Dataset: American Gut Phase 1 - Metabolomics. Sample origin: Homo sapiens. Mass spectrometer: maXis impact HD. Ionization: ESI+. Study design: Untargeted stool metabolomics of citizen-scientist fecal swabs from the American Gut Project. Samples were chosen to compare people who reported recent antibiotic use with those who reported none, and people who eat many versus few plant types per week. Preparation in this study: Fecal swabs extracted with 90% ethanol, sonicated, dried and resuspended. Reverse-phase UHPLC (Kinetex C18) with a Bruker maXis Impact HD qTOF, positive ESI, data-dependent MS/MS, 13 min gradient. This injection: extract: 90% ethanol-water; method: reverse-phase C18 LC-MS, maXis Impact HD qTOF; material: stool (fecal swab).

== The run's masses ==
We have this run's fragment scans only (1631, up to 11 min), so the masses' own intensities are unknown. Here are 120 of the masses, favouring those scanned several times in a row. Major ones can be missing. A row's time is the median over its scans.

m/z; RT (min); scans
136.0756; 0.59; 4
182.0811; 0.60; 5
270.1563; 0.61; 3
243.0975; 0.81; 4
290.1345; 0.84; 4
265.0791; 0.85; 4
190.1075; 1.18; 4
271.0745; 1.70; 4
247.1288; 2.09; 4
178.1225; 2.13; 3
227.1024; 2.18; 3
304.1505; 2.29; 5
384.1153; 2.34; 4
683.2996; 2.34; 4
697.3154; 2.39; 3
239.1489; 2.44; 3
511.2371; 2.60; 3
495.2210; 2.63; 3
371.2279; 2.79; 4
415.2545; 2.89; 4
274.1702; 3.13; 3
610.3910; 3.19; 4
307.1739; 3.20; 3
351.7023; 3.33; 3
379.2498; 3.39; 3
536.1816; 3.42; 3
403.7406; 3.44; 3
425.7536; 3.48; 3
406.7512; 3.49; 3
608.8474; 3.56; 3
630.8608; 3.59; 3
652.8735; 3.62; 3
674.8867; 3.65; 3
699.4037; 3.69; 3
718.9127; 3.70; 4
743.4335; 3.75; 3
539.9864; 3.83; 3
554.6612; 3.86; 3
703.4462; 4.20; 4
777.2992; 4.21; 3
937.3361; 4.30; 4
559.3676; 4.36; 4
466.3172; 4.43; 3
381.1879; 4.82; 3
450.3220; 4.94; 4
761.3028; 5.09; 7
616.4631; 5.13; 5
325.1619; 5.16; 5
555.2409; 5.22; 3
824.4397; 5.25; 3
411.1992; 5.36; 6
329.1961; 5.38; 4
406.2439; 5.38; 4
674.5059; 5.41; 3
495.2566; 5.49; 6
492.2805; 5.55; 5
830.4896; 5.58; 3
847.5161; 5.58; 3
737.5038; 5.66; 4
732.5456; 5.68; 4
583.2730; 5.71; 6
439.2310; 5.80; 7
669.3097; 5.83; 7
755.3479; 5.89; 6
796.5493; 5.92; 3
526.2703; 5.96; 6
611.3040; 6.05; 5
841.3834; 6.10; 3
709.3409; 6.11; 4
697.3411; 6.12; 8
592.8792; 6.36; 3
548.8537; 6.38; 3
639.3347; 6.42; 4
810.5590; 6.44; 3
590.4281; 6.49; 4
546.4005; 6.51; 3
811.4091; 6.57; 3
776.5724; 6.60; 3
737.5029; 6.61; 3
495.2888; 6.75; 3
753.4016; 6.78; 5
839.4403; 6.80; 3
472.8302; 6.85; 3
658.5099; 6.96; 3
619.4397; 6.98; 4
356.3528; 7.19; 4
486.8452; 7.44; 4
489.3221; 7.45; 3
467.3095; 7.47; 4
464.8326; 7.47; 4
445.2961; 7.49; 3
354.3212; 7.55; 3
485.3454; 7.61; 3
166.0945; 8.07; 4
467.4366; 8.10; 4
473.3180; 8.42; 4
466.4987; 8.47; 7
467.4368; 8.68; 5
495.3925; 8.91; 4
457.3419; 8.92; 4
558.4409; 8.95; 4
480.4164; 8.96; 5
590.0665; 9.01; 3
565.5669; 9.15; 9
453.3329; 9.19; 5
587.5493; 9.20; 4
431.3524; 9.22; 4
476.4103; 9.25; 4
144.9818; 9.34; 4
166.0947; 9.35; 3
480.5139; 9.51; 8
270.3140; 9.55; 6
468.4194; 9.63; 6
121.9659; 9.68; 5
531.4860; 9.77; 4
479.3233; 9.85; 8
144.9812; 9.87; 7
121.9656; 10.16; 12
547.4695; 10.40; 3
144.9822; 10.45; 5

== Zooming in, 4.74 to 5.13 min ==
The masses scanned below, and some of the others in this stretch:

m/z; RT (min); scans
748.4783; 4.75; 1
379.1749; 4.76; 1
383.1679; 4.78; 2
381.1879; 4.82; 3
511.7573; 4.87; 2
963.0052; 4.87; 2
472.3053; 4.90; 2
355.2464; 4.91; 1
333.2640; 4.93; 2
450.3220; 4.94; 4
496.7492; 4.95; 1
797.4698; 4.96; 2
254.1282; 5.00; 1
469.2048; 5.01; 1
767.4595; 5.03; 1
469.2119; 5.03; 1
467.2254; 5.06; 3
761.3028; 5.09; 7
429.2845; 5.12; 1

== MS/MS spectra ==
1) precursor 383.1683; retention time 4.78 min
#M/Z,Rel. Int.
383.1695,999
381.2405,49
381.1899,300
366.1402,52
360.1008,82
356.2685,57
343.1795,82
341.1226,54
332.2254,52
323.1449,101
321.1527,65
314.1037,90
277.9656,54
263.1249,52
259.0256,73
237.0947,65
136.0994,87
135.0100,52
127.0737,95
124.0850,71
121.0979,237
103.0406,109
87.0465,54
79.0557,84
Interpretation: Best ion formula, uncertain: C17H28NaO8+. This scan alone may not settle the call.

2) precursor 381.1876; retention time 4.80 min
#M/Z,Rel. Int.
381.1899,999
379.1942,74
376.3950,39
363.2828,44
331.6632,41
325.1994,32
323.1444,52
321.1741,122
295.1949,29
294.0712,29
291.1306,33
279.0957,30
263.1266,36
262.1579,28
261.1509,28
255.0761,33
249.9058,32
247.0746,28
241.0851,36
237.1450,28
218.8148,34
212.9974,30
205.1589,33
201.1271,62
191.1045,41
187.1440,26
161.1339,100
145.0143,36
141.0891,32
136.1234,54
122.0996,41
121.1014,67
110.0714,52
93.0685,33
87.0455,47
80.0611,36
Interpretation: Best ion formula, uncertain: C18H30NaO7+. This scan alone may not settle the call.

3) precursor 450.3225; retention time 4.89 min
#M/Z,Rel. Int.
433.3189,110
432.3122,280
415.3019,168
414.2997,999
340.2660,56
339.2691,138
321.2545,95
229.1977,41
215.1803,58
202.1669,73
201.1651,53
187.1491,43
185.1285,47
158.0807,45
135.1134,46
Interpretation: [M+H]+ of C26H43NO5; best candidate, uncertain: glycodeoxycholic acid, CC(CCC(=O)NCC(=O)O)C1CCC2C3CCC4CC(O)CCC4(C)C3CC(O)C12C. This scan alone may not settle the call. (p = 0.54).
Peaks:
  158.0807 = C7H12NO3+
  215.1803 = C16H23+
  339.2691 = C24H35O+
  414.2997 = C26H40NO3+ (2 H2O lost)
  432.3122 = C26H42NO4+ (H2O lost)
  433.3189 = C26H43NO4+•
Structure candidates for C26H43NO5 [M+H]+, most likely first:
  glycodeoxycholic acid, CC(CCC(=O)NCC(=O)O)C1CCC2C3CCC4CC(O)CCC4(C)C3CC(O)C12C, p=0.54
  Glycohyodeoxycholic acid, CC(CCC(=O)NCC(=O)O)C1CCC2C3CC(O)C4CC(O)CCC4(C)C3CCC12C, p=0.04
  other, p=0.42

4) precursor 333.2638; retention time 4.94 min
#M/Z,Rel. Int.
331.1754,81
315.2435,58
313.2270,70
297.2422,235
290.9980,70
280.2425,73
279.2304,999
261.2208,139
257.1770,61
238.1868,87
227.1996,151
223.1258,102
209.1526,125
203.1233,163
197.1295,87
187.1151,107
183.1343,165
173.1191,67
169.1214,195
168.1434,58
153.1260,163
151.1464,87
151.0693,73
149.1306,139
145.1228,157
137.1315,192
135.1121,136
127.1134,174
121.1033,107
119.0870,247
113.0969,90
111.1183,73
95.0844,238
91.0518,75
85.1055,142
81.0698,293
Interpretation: Ion C18H37O5+, likely [M+H]+ of C18H36O5; structure open. (p = 0.83).
Peaks:
  81.0698 = C6H9+
  95.0844 = C7H11+
  137.1315 = C10H17+
  145.1228 = C8H17O2+
  169.1214 = C10H17O2+
  227.1996 = C14H27O2+
  261.2208 = C18H29O+
  279.2304 = C18H31O2+ (3 H2O lost)
  297.2422 = C18H33O3+ (2 H2O lost)

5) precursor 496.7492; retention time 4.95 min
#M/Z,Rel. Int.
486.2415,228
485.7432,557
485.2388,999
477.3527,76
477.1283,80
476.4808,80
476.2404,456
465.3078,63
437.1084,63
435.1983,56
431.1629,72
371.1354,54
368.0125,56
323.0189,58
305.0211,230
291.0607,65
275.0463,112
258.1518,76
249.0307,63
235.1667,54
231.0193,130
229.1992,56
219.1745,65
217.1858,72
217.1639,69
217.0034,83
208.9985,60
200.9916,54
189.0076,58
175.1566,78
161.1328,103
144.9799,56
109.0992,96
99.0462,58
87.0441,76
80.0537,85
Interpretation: Small ions: 161.1328 C12H17+, 87.0441 C4H7O2+.

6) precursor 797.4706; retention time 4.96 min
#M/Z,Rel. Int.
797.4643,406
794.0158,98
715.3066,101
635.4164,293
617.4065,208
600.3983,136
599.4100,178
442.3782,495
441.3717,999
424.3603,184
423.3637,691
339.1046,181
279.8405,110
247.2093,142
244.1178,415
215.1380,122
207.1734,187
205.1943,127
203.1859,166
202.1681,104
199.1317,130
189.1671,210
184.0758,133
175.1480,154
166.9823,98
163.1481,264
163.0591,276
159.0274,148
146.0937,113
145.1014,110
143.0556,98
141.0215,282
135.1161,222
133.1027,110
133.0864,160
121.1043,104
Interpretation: Best ion formula, uncertain: C42H69O14+. (p = 0.58).
Peaks:
  133.0864 = C6H13O3+
  135.1161 = C10H15+
  145.1014 = C11H13+
  163.0591 = C6H11O5+
  163.1481 = C12H19+
  175.1480 = C13H19+
  199.1317 = C11H19O3+
  205.1943 = C15H25+
  207.1734 = C14H23O+
  339.1046 = C16H19O8+
  423.3637 = C30H47O+
  441.3717 = C30H49O2+
  442.3782 = C30H50O2+•
  599.4100 = C40H55O4+
  600.3983 = C36H56O7+•
  617.4065 = C36H57O8+
  635.4164 = C36H59O9+
  797.4643 = C42H69O14+ precursor
Structure candidates for C42H68O14 [M+H]+, most likely first:
  Soyasaponin III, CC1(C)CC(O)C2(C)CCC3(C)C(=CCC4C5(C)CCC(OC6OC(C(=O)O)C(O)C(O)C6OC6OC(CO)C(O)C(O)C6O)C(C)(CO)C5CCC43C)C2C1, p=0.14
  CC1(C)CCC2(CO)C(O)CC3(C)C(=CCC4C5(C)CCC(OC6OC(C(=O)O)C(O)C(OC7OC(CO)C(O)C(O)C7O)C6O)C(C)(C)C5CCC43C)C2C1, p=0.03
  other, p=0.83

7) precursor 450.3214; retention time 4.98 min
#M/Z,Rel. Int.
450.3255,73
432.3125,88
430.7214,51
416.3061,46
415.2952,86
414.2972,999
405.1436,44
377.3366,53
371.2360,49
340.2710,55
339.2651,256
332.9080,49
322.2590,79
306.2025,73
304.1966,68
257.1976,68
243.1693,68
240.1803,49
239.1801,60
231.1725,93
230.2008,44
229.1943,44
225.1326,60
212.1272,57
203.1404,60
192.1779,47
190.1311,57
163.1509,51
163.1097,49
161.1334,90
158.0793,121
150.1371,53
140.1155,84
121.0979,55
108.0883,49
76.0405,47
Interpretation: [M+H]+ of C26H43NO5; best candidate, uncertain: glycodeoxycholic acid, CC(CCC(=O)NCC(=O)O)C1CCC2C3CCC4CC(O)CCC4(C)C3CC(O)C12C. (p = 0.57).
Peaks:
  212.1272 = C11H18NO3+
  229.1943 = C17H25+
  231.1725 = C16H23O+
  239.1801 = C18H23+
  322.2590 = C16H36NO5+
  414.2972 = C26H40NO3+ (2 H2O lost)
  432.3125 = C26H42NO4+ (H2O lost)
  450.3255 = C26H44NO5+ precursor
Structure candidates for C26H43NO5 [M+H]+, most likely first:
  glycodeoxycholic acid, CC(CCC(=O)NCC(=O)O)C1CCC2C3CCC4CC(O)CCC4(C)C3CC(O)C12C, p=0.57
  Glycohyodeoxycholic acid, CC(CCC(=O)NCC(=O)O)C1CCC2C3CC(O)C4CC(O)CCC4(C)C3CCC12C, p=0.04
  other, p=0.39

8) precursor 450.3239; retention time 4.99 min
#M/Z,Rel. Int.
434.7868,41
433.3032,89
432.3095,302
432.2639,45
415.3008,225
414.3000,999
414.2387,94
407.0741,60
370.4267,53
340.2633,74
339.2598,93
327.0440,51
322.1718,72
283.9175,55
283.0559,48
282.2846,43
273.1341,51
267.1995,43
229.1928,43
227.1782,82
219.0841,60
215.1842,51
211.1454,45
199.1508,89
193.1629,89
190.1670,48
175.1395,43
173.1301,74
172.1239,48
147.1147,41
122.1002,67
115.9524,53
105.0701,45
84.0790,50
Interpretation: Ion C26H44NO5+, likely [M+H]+ of C26H43NO5; structure open. (p = 0.74).
Peaks:
  105.0701 = C8H9+
  227.1782 = C17H23+
  340.2633 = C23H34NO+
  414.3000 = C26H40NO3+ (2 H2O lost)
  432.3095 = C26H42NO4+ (H2O lost)
Structure candidates for C26H43NO5 [M+H]+, most likely first:
  glycodeoxycholic acid, CC(CCC(=O)NCC(=O)O)C1CCC2C3CCC4CC(O)CCC4(C)C3CC(O)C12C, p=0.25
  Glycohyodeoxycholic acid, CC(CCC(=O)NCC(=O)O)C1CCC2C3CC(O)C4CC(O)CCC4(C)C3CCC12C, p=0.04
  other, p=0.71

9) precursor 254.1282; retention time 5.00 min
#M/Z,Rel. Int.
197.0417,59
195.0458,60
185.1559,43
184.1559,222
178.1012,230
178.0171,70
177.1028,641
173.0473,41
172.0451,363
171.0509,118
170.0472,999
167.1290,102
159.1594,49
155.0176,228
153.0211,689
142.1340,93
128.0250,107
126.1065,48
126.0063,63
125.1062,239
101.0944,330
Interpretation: Candidate ion formulas, none certain: C15H16N3O+, score 0.81. The first would be C15H15N3O as [M+H]+.

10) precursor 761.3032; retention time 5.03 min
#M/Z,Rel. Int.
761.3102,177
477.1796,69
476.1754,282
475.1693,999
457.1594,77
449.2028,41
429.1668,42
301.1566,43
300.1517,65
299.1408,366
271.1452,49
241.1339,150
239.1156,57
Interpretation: Ion C39H45N4O12+, likely [M+H]+ of C39H44N4O12; structure open. (p = 0.85). Class: Tetrapyrroles and derivatives.
Peaks:
  241.1339 = C15H17N2O+
  271.1452 = C16H19N2O2+
  457.1594 = C23H25N2O8+
  475.1693 = C23H27N2O9+
  761.3102 = C39H45N4O12+ precursor
Structure candidates for C39H44N4O12 [M+H]+, most likely first:
  Bilirubin glucuronide, C=CC1=C(C)C(=Cc2[nH]c(Cc3[nH]c(C=C4NC(=O)C(C)=C4C=C)c(C)c3CCC(=O)O)c(CCC(=O)OC3OC(C(=O)O)C(O)C(O)C3O)c2C)NC1=O, p=0.22
  mono(glucosyluronic acid)bilirubin, C=CC1=C(C)C(=Cc2[nH]c(Cc3[nH]c(C=C4NC(=O)C(C)=C4C=C)c(C)c3CCC(=O)OC3OC(C(=O)O)C(O)C(O)C3O)c(CCC(=O)O)c2C)NC1=O, p=0.13
  C=CC1=C(C)C(=Cc2[nH]c(Cc3[nH]c(C=C4NC(=O)C(C)=C4C=C)c(C)c3CCC(=O)O)c(CCC(=O)OC3C(O)OC(C(=O)O)C(O)C3O)c2C)NC1=O, p=0.12
  C=CC1=C(C)C(=Cc2[nH]c(Cc3[nH]c(C=C4NC(=O)C(C)=C4C=C)c(C)c3CCC(=O)OC3C(O)C(O)OC(C(=O)O)C3O)c(CCC(=O)O)c2C)NC1=O, p=0.04
  C=CC1=C(C)C(=Cc2[nH]c(Cc3[nH]c(C=C4NC(=O)C(C)=C4C=C)c(C)c3CCC(=O)O)c(CCC(=O)OC3C(O)C(O)OC(C(=O)O)C3O)c2C)NC1=O, p=0.03
  other, p=0.46

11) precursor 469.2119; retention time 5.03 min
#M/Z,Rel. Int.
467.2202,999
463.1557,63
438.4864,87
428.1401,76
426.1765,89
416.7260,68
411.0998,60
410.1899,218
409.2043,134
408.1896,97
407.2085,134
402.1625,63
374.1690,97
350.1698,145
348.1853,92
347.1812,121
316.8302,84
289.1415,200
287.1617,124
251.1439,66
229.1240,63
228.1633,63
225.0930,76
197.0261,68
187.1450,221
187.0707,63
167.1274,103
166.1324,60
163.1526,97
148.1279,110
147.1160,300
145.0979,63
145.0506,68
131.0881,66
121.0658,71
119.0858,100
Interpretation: Small ions: 147.1160 C11H15+, 119.0858 C9H11+.

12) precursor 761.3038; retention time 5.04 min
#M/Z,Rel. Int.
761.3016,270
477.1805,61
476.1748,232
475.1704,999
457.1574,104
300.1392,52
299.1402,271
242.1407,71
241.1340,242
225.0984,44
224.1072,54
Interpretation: Ion C39H45N4O12+, likely [M+H]+ of C39H44N4O12; structure open. (p = 0.85). Class: Tetrapyrroles and derivatives.
Peaks:
  224.1072 = C15H14NO+
  225.0984 = C9H13N4O3+
  241.1340 = C15H17N2O+
  299.1402 = C17H19N2O3+
  475.1704 = C23H27N2O9+
  761.3016 = C39H45N4O12+ precursor
Structure candidates for C39H44N4O12 [M+H]+, most likely first:
  Bilirubin glucuronide, C=CC1=C(C)C(=Cc2[nH]c(Cc3[nH]c(C=C4NC(=O)C(C)=C4C=C)c(C)c3CCC(=O)O)c(CCC(=O)OC3OC(C(=O)O)C(O)C(O)C3O)c2C)NC1=O, p=0.22
  mono(glucosyluronic acid)bilirubin, C=CC1=C(C)C(=Cc2[nH]c(Cc3[nH]c(C=C4NC(=O)C(C)=C4C=C)c(C)c3CCC(=O)OC3OC(C(=O)O)C(O)C(O)C3O)c(CCC(=O)O)c2C)NC1=O, p=0.13
  C=CC1=C(C)C(=Cc2[nH]c(Cc3[nH]c(C=C4NC(=O)C(C)=C4C=C)c(C)c3CCC(=O)O)c(CCC(=O)OC3C(O)OC(C(=O)O)C(O)C3O)c2C)NC1=O, p=0.12
  C=CC1=C(C)C(=Cc2[nH]c(Cc3[nH]c(C=C4NC(=O)C(C)=C4C=C)c(C)c3CCC(=O)OC3C(O)C(O)OC(C(=O)O)C3O)c(CCC(=O)O)c2C)NC1=O, p=0.04
  C=CC1=C(C)C(=Cc2[nH]c(Cc3[nH]c(C=C4NC(=O)C(C)=C4C=C)c(C)c3CCC(=O)O)c(CCC(=O)OC3C(O)C(O)OC(C(=O)O)C3O)c2C)NC1=O, p=0.03
  other, p=0.46

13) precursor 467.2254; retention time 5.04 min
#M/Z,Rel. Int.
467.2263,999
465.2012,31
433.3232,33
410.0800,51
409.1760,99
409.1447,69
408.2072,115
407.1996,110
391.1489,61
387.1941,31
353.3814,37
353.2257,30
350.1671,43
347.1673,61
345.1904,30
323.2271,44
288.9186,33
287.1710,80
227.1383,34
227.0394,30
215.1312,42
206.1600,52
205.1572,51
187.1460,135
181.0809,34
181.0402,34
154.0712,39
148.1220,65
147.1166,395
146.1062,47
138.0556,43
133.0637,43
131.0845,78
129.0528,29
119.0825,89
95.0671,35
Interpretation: Best ion formula, uncertain: C22H36NaO9+. This scan alone may not settle the call. (p = 0.76).
Peaks:
  129.0528 = C4H10NaO3+
  131.0845 = C10H11+
  133.0637 = C9H9O+
  147.1166 = C11H15+
  227.0394 = C6H11O9+
  345.1904 = C17H29O7+
  350.1671 = C17H27NaO6+•
  409.1447 = C18H26NaO9+ (C4H10 lost)
  467.2263 = C22H36NaO9+ precursor

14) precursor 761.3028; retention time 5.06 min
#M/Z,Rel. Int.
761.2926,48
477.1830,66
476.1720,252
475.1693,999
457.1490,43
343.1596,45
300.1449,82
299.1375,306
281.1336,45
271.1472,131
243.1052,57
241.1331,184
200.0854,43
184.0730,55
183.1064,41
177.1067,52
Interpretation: Ion C39H45N4O12+, likely [M+H]+ of C39H44N4O12; structure open. (p = 0.82).
Peaks:
  241.1331 = C15H17N2O+
  271.1472 = C21H19+
  299.1375 = C17H19N2O3+
  300.1449 = C14H22NO6+
  475.1693 = C23H27N2O9+
  761.2926 = C39H45N4O12+ precursor
Structure candidates for C39H44N4O12 [M+H]+, most likely first:
  Bilirubin glucuronide, C=CC1=C(C)C(=Cc2[nH]c(Cc3[nH]c(C=C4NC(=O)C(C)=C4C=C)c(C)c3CCC(=O)O)c(CCC(=O)OC3OC(C(=O)O)C(O)C(O)C3O)c2C)NC1=O, p=0.22
  mono(glucosyluronic acid)bilirubin, C=CC1=C(C)C(=Cc2[nH]c(Cc3[nH]c(C=C4NC(=O)C(C)=C4C=C)c(C)c3CCC(=O)OC3OC(C(=O)O)C(O)C(O)C3O)c(CCC(=O)O)c2C)NC1=O, p=0.13
  C=CC1=C(C)C(=Cc2[nH]c(Cc3[nH]c(C=C4NC(=O)C(C)=C4C=C)c(C)c3CCC(=O)O)c(CCC(=O)OC3C(O)OC(C(=O)O)C(O)C3O)c2C)NC1=O, p=0.12
  C=CC1=C(C)C(=Cc2[nH]c(Cc3[nH]c(C=C4NC(=O)C(C)=C4C=C)c(C)c3CCC(=O)OC3C(O)C(O)OC(C(=O)O)C3O)c(CCC(=O)O)c2C)NC1=O, p=0.04
  C=CC1=C(C)C(=Cc2[nH]c(Cc3[nH]c(C=C4NC(=O)C(C)=C4C=C)c(C)c3CCC(=O)O)c(CCC(=O)OC3C(O)C(O)OC(C(=O)O)C3O)c2C)NC1=O, p=0.03
  other, p=0.46

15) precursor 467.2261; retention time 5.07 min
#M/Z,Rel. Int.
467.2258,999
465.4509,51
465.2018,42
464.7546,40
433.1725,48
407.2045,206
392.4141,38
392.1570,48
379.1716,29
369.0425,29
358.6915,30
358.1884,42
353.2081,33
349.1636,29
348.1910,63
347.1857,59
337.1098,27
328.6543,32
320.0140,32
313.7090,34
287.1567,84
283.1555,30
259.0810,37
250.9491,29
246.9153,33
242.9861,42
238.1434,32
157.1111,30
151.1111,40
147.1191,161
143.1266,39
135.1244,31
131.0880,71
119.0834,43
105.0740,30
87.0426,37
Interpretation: Best ion formula, uncertain: C22H36NaO9+. This scan alone may not settle the call.

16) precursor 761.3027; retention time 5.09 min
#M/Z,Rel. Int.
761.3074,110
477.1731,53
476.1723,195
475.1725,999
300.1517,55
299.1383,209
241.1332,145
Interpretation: Ion C39H45N4O12+, likely [M+H]+ of C39H44N4O12; structure open. (p = 0.85). Class: Tetrapyrroles and derivatives.
Peaks:
  241.1332 = C15H17N2O+
  299.1383 = C17H19N2O3+
  761.3074 = C39H45N4O12+ precursor
Structure candidates for C39H44N4O12 [M+H]+, most likely first:
  Bilirubin glucuronide, C=CC1=C(C)C(=Cc2[nH]c(Cc3[nH]c(C=C4NC(=O)C(C)=C4C=C)c(C)c3CCC(=O)O)c(CCC(=O)OC3OC(C(=O)O)C(O)C(O)C3O)c2C)NC1=O, p=0.22
  mono(glucosyluronic acid)bilirubin, C=CC1=C(C)C(=Cc2[nH]c(Cc3[nH]c(C=C4NC(=O)C(C)=C4C=C)c(C)c3CCC(=O)OC3OC(C(=O)O)C(O)C(O)C3O)c(CCC(=O)O)c2C)NC1=O, p=0.13
  C=CC1=C(C)C(=Cc2[nH]c(Cc3[nH]c(C=C4NC(=O)C(C)=C4C=C)c(C)c3CCC(=O)O)c(CCC(=O)OC3C(O)OC(C(=O)O)C(O)C3O)c2C)NC1=O, p=0.12
  C=CC1=C(C)C(=Cc2[nH]c(Cc3[nH]c(C=C4NC(=O)C(C)=C4C=C)c(C)c3CCC(=O)OC3C(O)C(O)OC(C(=O)O)C3O)c(CCC(=O)O)c2C)NC1=O, p=0.04
  C=CC1=C(C)C(=Cc2[nH]c(Cc3[nH]c(C=C4NC(=O)C(C)=C4C=C)c(C)c3CCC(=O)O)c(CCC(=O)OC3C(O)C(O)OC(C(=O)O)C3O)c2C)NC1=O, p=0.03
  other, p=0.46

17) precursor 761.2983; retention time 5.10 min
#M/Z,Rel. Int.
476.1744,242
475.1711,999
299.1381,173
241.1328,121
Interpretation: Ion C39H45N4O12+, likely [M+H]+ of C39H44N4O12; structure open. (p = 0.85).
Peaks:
  241.1328 = C15H17N2O+
  299.1381 = C17H19N2O3+
  475.1711 = C23H27N2O9+
Structure candidates for C39H44N4O12 [M+H]+, most likely first:
  Bilirubin glucuronide, C=CC1=C(C)C(=Cc2[nH]c(Cc3[nH]c(C=C4NC(=O)C(C)=C4C=C)c(C)c3CCC(=O)O)c(CCC(=O)OC3OC(C(=O)O)C(O)C(O)C3O)c2C)NC1=O, p=0.22
  mono(glucosyluronic acid)bilirubin, C=CC1=C(C)C(=Cc2[nH]c(Cc3[nH]c(C=C4NC(=O)C(C)=C4C=C)c(C)c3CCC(=O)OC3OC(C(=O)O)C(O)C(O)C3O)c(CCC(=O)O)c2C)NC1=O, p=0.13
  C=CC1=C(C)C(=Cc2[nH]c(Cc3[nH]c(C=C4NC(=O)C(C)=C4C=C)c(C)c3CCC(=O)O)c(CCC(=O)OC3C(O)OC(C(=O)O)C(O)C3O)c2C)NC1=O, p=0.12
  C=CC1=C(C)C(=Cc2[nH]c(Cc3[nH]c(C=C4NC(=O)C(C)=C4C=C)c(C)c3CCC(=O)OC3C(O)C(O)OC(C(=O)O)C3O)c(CCC(=O)O)c2C)NC1=O, p=0.04
  C=CC1=C(C)C(=Cc2[nH]c(Cc3[nH]c(C=C4NC(=O)C(C)=C4C=C)c(C)c3CCC(=O)O)c(CCC(=O)OC3C(O)C(O)OC(C(=O)O)C3O)c2C)NC1=O, p=0.03
  other, p=0.46

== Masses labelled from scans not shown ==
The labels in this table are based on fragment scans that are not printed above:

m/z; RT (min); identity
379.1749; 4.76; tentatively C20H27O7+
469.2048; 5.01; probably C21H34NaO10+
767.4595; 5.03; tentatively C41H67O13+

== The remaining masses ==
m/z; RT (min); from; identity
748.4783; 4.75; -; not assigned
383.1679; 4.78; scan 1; tentatively C17H28NaO8+
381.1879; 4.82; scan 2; tentatively C18H30NaO7+
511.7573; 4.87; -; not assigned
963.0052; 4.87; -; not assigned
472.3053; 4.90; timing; probably [M+Na]+ of the molecule that gives 450.3220 (tentatively glycodeoxycholic acid)
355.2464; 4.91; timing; probably [M+Na]+ of the molecule that gives 333.2640 (C18H36O5)
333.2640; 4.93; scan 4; probably C18H36O5 [M+H]+
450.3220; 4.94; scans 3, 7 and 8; tentatively glycodeoxycholic acid, C26H43NO5 [M+H]+
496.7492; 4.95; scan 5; not assigned
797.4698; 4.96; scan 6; tentatively C42H69O14+
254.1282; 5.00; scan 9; not assigned
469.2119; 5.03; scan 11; not assigned
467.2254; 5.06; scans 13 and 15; tentatively C22H36NaO9+
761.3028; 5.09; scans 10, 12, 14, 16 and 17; probably C39H44N4O12 [M+H]+
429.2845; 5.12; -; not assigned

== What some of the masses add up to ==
- At 4.93 min, 2 masses probably come from one molecule, C18H36O5: 333.2640 [M+H]+ and 355.2464 [M+Na]+.
- At 4.94 min, 2 masses probably come from one molecule, tentatively glycodeoxycholic acid (C26H43NO5): 450.3220 [M+H]+ and 472.3053 [M+Na]+.